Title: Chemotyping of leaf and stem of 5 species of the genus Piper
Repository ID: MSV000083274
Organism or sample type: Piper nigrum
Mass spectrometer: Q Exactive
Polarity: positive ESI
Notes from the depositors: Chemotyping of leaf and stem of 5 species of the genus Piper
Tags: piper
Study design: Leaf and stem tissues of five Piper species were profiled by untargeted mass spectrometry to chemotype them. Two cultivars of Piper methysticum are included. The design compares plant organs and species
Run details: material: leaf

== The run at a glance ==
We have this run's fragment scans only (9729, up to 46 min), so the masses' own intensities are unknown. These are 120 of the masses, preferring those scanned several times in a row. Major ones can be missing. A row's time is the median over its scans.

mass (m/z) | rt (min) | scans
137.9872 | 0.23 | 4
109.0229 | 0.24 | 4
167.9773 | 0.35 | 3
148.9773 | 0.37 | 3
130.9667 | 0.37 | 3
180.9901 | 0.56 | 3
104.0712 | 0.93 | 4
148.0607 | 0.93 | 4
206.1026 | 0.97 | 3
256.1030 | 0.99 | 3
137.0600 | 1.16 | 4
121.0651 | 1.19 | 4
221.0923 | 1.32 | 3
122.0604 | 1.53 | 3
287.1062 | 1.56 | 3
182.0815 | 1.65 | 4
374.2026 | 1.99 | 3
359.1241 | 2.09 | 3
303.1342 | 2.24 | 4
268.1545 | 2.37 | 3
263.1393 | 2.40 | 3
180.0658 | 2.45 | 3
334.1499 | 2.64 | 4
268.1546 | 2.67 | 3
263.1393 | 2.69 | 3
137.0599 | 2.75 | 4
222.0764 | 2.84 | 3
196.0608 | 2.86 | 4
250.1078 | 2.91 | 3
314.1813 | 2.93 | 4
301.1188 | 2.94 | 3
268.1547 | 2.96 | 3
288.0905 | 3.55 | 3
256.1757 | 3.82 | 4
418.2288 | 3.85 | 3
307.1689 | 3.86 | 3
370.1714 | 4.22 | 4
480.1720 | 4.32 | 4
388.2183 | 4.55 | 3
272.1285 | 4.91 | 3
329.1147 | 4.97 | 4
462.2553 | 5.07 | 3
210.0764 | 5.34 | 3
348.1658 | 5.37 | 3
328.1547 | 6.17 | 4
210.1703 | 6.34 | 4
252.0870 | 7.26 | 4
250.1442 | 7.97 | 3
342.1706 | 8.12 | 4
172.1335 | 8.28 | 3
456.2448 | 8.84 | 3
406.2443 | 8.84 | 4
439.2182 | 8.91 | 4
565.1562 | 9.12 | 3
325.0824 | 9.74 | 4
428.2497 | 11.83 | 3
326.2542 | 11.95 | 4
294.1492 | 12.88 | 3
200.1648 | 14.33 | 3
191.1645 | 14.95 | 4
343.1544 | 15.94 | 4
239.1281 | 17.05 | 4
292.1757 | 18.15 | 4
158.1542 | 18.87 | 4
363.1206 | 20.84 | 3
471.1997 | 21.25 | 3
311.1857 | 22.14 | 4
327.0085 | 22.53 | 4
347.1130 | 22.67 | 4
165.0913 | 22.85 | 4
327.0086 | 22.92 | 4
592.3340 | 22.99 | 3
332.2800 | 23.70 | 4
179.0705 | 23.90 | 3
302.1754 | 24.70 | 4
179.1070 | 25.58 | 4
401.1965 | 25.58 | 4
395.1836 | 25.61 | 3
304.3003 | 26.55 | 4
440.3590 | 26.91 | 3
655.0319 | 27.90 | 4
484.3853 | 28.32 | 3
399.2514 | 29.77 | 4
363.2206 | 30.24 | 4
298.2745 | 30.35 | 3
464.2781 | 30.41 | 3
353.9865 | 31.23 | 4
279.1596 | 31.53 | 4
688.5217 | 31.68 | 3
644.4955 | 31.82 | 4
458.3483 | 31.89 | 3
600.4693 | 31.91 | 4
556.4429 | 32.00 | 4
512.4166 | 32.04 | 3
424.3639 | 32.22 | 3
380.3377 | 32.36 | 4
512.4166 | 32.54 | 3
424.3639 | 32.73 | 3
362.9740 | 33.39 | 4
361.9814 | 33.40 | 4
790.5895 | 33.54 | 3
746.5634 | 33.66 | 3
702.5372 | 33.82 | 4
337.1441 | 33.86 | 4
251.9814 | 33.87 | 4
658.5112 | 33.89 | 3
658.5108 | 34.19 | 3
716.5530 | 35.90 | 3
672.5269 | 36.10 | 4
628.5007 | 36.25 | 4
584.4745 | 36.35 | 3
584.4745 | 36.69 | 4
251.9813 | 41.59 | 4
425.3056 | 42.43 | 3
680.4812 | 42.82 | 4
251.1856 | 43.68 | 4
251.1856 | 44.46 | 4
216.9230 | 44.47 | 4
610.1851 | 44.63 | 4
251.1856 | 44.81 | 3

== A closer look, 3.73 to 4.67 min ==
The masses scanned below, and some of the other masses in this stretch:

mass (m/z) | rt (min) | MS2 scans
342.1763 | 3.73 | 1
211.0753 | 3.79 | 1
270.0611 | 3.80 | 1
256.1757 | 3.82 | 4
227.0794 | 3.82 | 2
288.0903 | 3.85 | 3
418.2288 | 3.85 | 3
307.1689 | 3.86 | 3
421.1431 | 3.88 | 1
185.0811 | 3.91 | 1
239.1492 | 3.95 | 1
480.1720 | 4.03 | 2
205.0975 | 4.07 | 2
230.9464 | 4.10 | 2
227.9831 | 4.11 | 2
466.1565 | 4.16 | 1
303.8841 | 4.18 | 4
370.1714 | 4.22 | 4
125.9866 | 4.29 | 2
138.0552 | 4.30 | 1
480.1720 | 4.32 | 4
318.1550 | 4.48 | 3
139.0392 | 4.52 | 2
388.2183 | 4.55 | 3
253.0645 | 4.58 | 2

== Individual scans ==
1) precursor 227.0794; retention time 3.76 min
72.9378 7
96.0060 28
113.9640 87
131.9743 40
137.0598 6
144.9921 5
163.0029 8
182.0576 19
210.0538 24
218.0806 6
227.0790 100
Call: Ion formula C11H12N2NaO2+; adduct and structure open.

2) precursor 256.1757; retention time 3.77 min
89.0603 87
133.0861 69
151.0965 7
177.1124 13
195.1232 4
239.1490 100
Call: Best structure, with high confidence: pentaethylene glycol, OCCOCCOCCOCCOCCO (C10H22O6, [M+NH4]+). (p = 0.91). Class: Organooxygen compounds.
Fragment ions:
  89.0603 C4H9O2+ (*CCOCCO)
  133.0861 C6H13O3+ (*CCOCCOCCO)
  151.0965 C6H15O4+ (*OCCOCCOCCO)
  177.1124 C8H17O4+ (*CCOCCOCCOCCO)
  195.1232 C8H19O5+ (*OCCOCCOCCOCCO)
  239.1490 C10H23O6+ (NH3 lost)
Chance of each structure for C10H22O6 [M+NH4]+:
  0.91 pentaethylene glycol, OCCOCCOCCOCCOCCO
  0.09 none of these

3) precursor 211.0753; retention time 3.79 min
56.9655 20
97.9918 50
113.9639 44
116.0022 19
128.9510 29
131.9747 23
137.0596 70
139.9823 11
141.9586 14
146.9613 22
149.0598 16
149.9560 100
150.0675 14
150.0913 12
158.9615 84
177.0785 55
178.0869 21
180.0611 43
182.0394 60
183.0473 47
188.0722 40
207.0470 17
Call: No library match. Formula: undetermined. Fragments with one fitting formula: 150.0913 C9H12NO+.

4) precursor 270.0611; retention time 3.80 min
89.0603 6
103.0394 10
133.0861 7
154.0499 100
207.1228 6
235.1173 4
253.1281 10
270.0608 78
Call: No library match. Ranked ion formulas (unconfirmed): C11H12NO7+ 0.93. Top candidate: [M+H]+ of C11H11NO7. Assuming C11H12NO7+: fragments: 154.0499 C7H8NO3+, 103.0394 C4H7O3+.

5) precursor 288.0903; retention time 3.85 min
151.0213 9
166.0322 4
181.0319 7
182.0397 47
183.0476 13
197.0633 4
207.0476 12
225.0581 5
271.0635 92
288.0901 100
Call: Ion formula C12H18NO5S+; adduct and structure open. (p = 0.97). Class: Phenols.
Fragment ions:
  151.0213 C8H7OS+
  166.0322 C8H8NOS+
  181.0319 C9H9O2S+
  182.0397 C9H10O2S+•
  183.0476 C9H11O2S+
  197.0633 C10H13O2S+ (C2H5NO3 lost)
  207.0476 C11H11O2S+
  225.0581 C11H13O3S+ (CH5NO2 lost)
  271.0635 C12H15O5S+ (NH3 lost)
  288.0901 C12H18NO5S+ (precursor)

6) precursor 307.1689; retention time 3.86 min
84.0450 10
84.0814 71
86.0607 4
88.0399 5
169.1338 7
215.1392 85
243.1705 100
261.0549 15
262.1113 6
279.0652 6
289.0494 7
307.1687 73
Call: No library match. Ranked ion formulas (unconfirmed): C13H27N2O4S+ 0.84. Top candidate: [M+H]+ of C13H26N2O4S. Assuming C13H27N2O4S+: assigned ions: 262.1113 C11H20NO4S+, 243.1705 C12H23N2O3+, 215.1392 C10H19N2O3+, 169.1338 C9H17N2O+, 88.0399 C3H6NO2+, 86.0607 C4H8NO+, 84.0814 C5H10N+, 84.0450 C4H6NO+.

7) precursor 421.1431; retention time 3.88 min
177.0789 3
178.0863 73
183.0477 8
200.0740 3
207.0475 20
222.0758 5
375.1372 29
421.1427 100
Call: C20H25N2O6S+; most likely C20H24N2O6S as [M+H]+. No structure assigned. (p = 0.70).
Fragment ions:
  178.0863 C10H12NO2+
  183.0477 C9H11O2S+
  200.0740 C9H14NO2S+
  207.0475 C11H11O2S+
  222.0758 C11H12NO4+
  375.1372 C19H23N2O4S+ (CH2O2 lost)
  421.1427 C20H25N2O6S+ (precursor)

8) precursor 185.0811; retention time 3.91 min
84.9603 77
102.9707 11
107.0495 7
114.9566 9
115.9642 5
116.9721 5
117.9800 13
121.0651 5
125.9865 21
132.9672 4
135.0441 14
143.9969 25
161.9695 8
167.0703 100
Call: Ion formula C9H13O4+; adduct and structure open. Much of the strong signal is not assigned to this ion.

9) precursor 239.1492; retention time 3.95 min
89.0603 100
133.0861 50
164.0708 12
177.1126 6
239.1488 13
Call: Ion formula C10H23O6+; adduct and structure open. This ion alone may not settle the call. (p = 0.97).
Fragment ions:
  89.0603 C4H9O2+
  133.0861 C6H13O3+
  177.1126 C8H17O4+ (C2H6O2 lost)
  239.1488 C10H23O6+ (precursor)

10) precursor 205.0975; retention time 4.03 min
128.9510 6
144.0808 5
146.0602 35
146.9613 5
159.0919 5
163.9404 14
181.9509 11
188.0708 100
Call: C11H12N2O2, seen as [M+H]+. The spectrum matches Tryptophan, NC(Cc1c[nH]c2ccccc12)C(=O)O (MSI level 2). Could also be O=C(O)CNCc1c[nH]c2ccccc12. Compound class: Indoles and derivatives.
Fragment ions:
  144.0808 C10H10N+ (CH3NO2 lost)
  146.0602 C9H8NO+ (C2H5NO lost)
  159.0919 C10H11N2+ (CH2O2 lost)
  188.0708 C11H10NO2+ (NH3 lost)

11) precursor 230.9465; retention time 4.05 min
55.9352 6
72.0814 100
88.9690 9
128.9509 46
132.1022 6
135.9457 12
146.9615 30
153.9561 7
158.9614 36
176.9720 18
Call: Reads as inorganic or metal-containing ion. (p = 0.80)

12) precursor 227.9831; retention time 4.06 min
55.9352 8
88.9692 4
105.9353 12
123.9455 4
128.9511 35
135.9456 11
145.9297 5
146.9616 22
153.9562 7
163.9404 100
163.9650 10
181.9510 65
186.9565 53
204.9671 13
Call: Reads as inorganic or metal-containing ion. (p = 0.80)

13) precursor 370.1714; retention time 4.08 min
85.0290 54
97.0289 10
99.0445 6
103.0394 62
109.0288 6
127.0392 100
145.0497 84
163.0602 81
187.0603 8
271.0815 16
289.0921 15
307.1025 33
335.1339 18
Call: C14H28NO10+; most likely C14H24O10 as [M+NH4]+. No structure assigned. (p = 0.99). Class: Saccharolipids.
Fragment ions:
  85.0290 C4H5O2+
  97.0289 C5H5O2+
  99.0445 C5H7O2+
  103.0394 C4H7O3+
  109.0288 C6H5O2+
  127.0392 C6H7O3+
  145.0497 C6H9O4+
  163.0602 C6H11O5+
  187.0603 C8H11O5+
  271.0815 C12H15O7+
  289.0921 C12H17O8+
  307.1025 C12H19O9+
  335.1339 C14H23O9+ (H2O + NH3 lost)
Chance of each structure for C14H24O10 [M+NH4]+:
  0.23 CCOC1OC(COC(=O)CC(C)(O)CC(=O)O)C(O)C(O)C1O
  0.07 CCOC1OC(CO)C(OC(=O)CC(C)(O)CC(=O)O)C(O)C1O
  0.70 none of these

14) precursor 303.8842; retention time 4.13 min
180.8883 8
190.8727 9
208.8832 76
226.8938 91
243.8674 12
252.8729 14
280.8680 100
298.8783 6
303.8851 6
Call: Reads as inorganic or metal-containing ion. (p = 0.80)

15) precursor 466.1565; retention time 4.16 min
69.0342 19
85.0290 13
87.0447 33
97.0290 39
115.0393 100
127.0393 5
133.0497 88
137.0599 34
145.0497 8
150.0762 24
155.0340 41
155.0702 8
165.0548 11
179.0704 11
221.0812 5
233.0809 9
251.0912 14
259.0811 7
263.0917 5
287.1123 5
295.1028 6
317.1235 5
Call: Ion formula C18H28NO13+; adduct and structure open. (p = 1.00).
Fragment ions:
  69.0342 C4H5O+
  85.0290 C4H5O2+
  87.0447 C4H7O2+
  97.0290 C5H5O2+
  115.0393 C5H7O3+
  127.0393 C6H7O3+
  133.0497 C5H9O4+
  137.0599 C8H9O2+
  145.0497 C6H9O4+
  150.0762 C5H12NO4+
  155.0340 C7H7O4+
  155.0702 C8H11O3+
  165.0548 C9H9O3+
  179.0704 C10H11O3+
  221.0812 C12H13O4+
  233.0809 C13H13O4+
  251.0912 C13H15O5+
  259.0811 C11H15O7+
  287.1123 C13H19O7+
  295.1028 C11H19O9+
  317.1235 C14H21O8+

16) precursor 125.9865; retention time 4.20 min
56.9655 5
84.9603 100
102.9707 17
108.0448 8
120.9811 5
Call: Probably not a sample metabolite as such: calcium adduct ion, CaC3H4NO2+. (p = 0.65)

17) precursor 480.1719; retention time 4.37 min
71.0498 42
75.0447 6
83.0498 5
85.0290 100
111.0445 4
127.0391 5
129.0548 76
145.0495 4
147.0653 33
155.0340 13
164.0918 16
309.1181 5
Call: C19H30NO13+; most likely C19H26O13 as [M+NH4]+. No structure assigned. (p = 0.99). Class: Organooxygen compounds.
Fragment ions:
  71.0498 C4H7O+
  75.0447 C3H7O2+
  83.0498 C5H7O+
  85.0290 C4H5O2+
  111.0445 C6H7O2+
  127.0391 C6H7O3+
  129.0548 C6H9O3+
  145.0495 C6H9O4+
  147.0653 C6H11O4+
  155.0340 C7H7O4+
  164.0918 C6H14NO4+
  309.1181 C12H21O9+

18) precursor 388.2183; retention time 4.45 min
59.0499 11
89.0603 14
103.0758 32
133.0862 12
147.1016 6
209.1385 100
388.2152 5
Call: C15H34NO10+; most likely C15H30O10 as [M+NH4]+. No structure assigned. (p = 0.98). Class: Organooxygen compounds.
Fragment ions:
  59.0499 C3H7O+
  89.0603 C4H9O2+
  103.0758 C5H11O2+
  133.0862 C6H13O3+
  147.1016 C7H15O3+
  209.1385 C9H21O5+
  388.2152 C15H34NO10+ (precursor)
Chance of each structure for C15H30O10 [M+NH4]+:
  0.22 COCCOCCOCCOCCOC1OC(CO)C(O)C(O)C1O (in silico)
  0.78 none of these

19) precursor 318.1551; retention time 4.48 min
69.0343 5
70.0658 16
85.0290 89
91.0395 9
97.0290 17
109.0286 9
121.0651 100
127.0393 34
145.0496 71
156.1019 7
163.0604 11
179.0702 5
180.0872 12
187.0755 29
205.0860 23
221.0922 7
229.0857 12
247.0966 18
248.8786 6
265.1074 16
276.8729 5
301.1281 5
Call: Tentatively Salidroside, OCC1OC(OCCc2ccc(O)cc2)C(O)C(O)C1O or a related isomer (C14H20O7, [M+NH4]+). (p = 0.68). Class: Organooxygen compounds.
Fragment ions:
  69.0343 C4H5O+
  85.0290 C4H5O2+
  91.0395 C3H7O3+
  97.0290 C5H5O2+
  109.0286 C6H5O2+
  121.0651 C8H9O+
  127.0393 C6H7O3+
  145.0496 C6H9O4+
  156.1019 C8H14NO2+
  163.0604 C6H11O5+
  180.0872 C6H14NO5+
  187.0755 C12H11O2+
  205.0860 C12H13O3+
  229.0857 C14H13O3+
  247.0966 C14H15O4+
  265.1074 C14H17O5+ (2 H2O + NH3 lost)
  301.1281 C14H21O7+ (NH3 lost)

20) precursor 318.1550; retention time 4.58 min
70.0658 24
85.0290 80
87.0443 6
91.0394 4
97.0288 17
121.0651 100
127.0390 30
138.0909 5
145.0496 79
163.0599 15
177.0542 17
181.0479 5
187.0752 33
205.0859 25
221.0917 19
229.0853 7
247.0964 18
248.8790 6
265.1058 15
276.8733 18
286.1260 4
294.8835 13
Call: Ion formula C14H24NO7+; adduct and structure open. (p = 1.00). Class: Organooxygen compounds.
Fragment ions:
  85.0290 C4H5O2+
  87.0443 C4H7O2+
  91.0394 C3H7O3+
  97.0288 C5H5O2+
  121.0651 C8H9O+
  127.0390 C6H7O3+
  145.0496 C6H9O4+
  163.0599 C6H11O5+
  187.0752 C12H11O2+
  205.0859 C12H13O3+
  247.0964 C14H15O4+

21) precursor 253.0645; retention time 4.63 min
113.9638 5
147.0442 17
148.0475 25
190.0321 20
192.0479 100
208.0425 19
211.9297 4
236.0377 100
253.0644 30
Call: C11H13N2O3S+; most likely C11H12N2O3S as [M+H]+. No structure assigned. (p = 0.81).
Fragment ions:
  113.9638 C3NO2S+
  147.0442 C9H7O2+
  190.0321 C10H8NOS+ (CH5NO2 lost)
  192.0479 C10H10NOS+ (CH3NO2 lost)
  208.0425 C10H10NO2S+ (CH3NO lost)
  236.0377 C11H10NO3S+ (NH3 lost)
  253.0644 C11H13N2O3S+ (precursor)

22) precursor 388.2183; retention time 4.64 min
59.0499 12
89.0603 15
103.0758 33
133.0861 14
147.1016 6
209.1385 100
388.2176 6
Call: C15H34NO10+; most likely C15H30O10 as [M+NH4]+. No structure assigned. (p = 0.98). Class: Organooxygen compounds.
Fragment ions:
  59.0499 C3H7O+
  89.0603 C4H9O2+
  103.0758 C5H11O2+
  133.0861 C6H13O3+
  147.1016 C7H15O3+
  209.1385 C9H21O5+
  388.2176 C15H34NO10+ (precursor)
Chance of each structure for C15H30O10 [M+NH4]+:
  0.22 COCCOCCOCCOCCOC1OC(CO)C(O)C(O)C1O (in silico)
  0.78 none of these

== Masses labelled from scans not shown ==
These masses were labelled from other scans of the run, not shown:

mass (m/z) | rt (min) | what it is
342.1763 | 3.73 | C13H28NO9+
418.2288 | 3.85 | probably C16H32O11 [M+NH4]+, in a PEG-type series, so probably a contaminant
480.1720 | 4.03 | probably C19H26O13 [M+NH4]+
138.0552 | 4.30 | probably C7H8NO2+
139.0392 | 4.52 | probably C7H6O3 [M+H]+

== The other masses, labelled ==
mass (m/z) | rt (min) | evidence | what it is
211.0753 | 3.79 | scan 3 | unassigned
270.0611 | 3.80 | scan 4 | unassigned
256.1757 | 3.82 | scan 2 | pentaethylene glycol, C10H22O6 [M+NH4]+, usually a lab contaminant
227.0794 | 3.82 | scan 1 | probably C11H12N2NaO2+
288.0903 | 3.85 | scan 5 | C12H18NO5S+
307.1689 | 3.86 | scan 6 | unassigned
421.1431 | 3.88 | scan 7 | probably C20H24N2O6S [M+H]+
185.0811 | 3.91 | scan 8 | probably C9H13O4+ (the spectrum may be mixed)
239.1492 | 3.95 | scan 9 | probably C10H23O6+
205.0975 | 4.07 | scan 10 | putatively Tryptophan or an isomer, C11H12N2O2 [M+H]+
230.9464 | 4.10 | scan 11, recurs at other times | probably an inorganic or metal-containing ion (perhaps background, or a peak's tail)
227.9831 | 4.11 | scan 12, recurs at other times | probably an inorganic or metal-containing ion (perhaps background, or a peak's tail)
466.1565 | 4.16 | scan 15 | C18H28NO13+
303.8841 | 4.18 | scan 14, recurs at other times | probably an inorganic or metal-containing ion (perhaps background, or a peak's tail)
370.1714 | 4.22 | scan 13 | probably C14H24O10 [M+NH4]+
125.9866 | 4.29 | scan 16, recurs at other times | probably a calcium adduct ion (perhaps background, or a peak's tail)
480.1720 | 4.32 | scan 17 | probably C19H26O13 [M+NH4]+
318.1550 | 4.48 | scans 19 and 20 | tentatively Salidroside or an isomer, C14H20O7 [M+NH4]+
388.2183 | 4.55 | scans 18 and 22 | probably C15H30O10 [M+NH4]+
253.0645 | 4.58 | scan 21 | probably C11H12N2O3S [M+H]+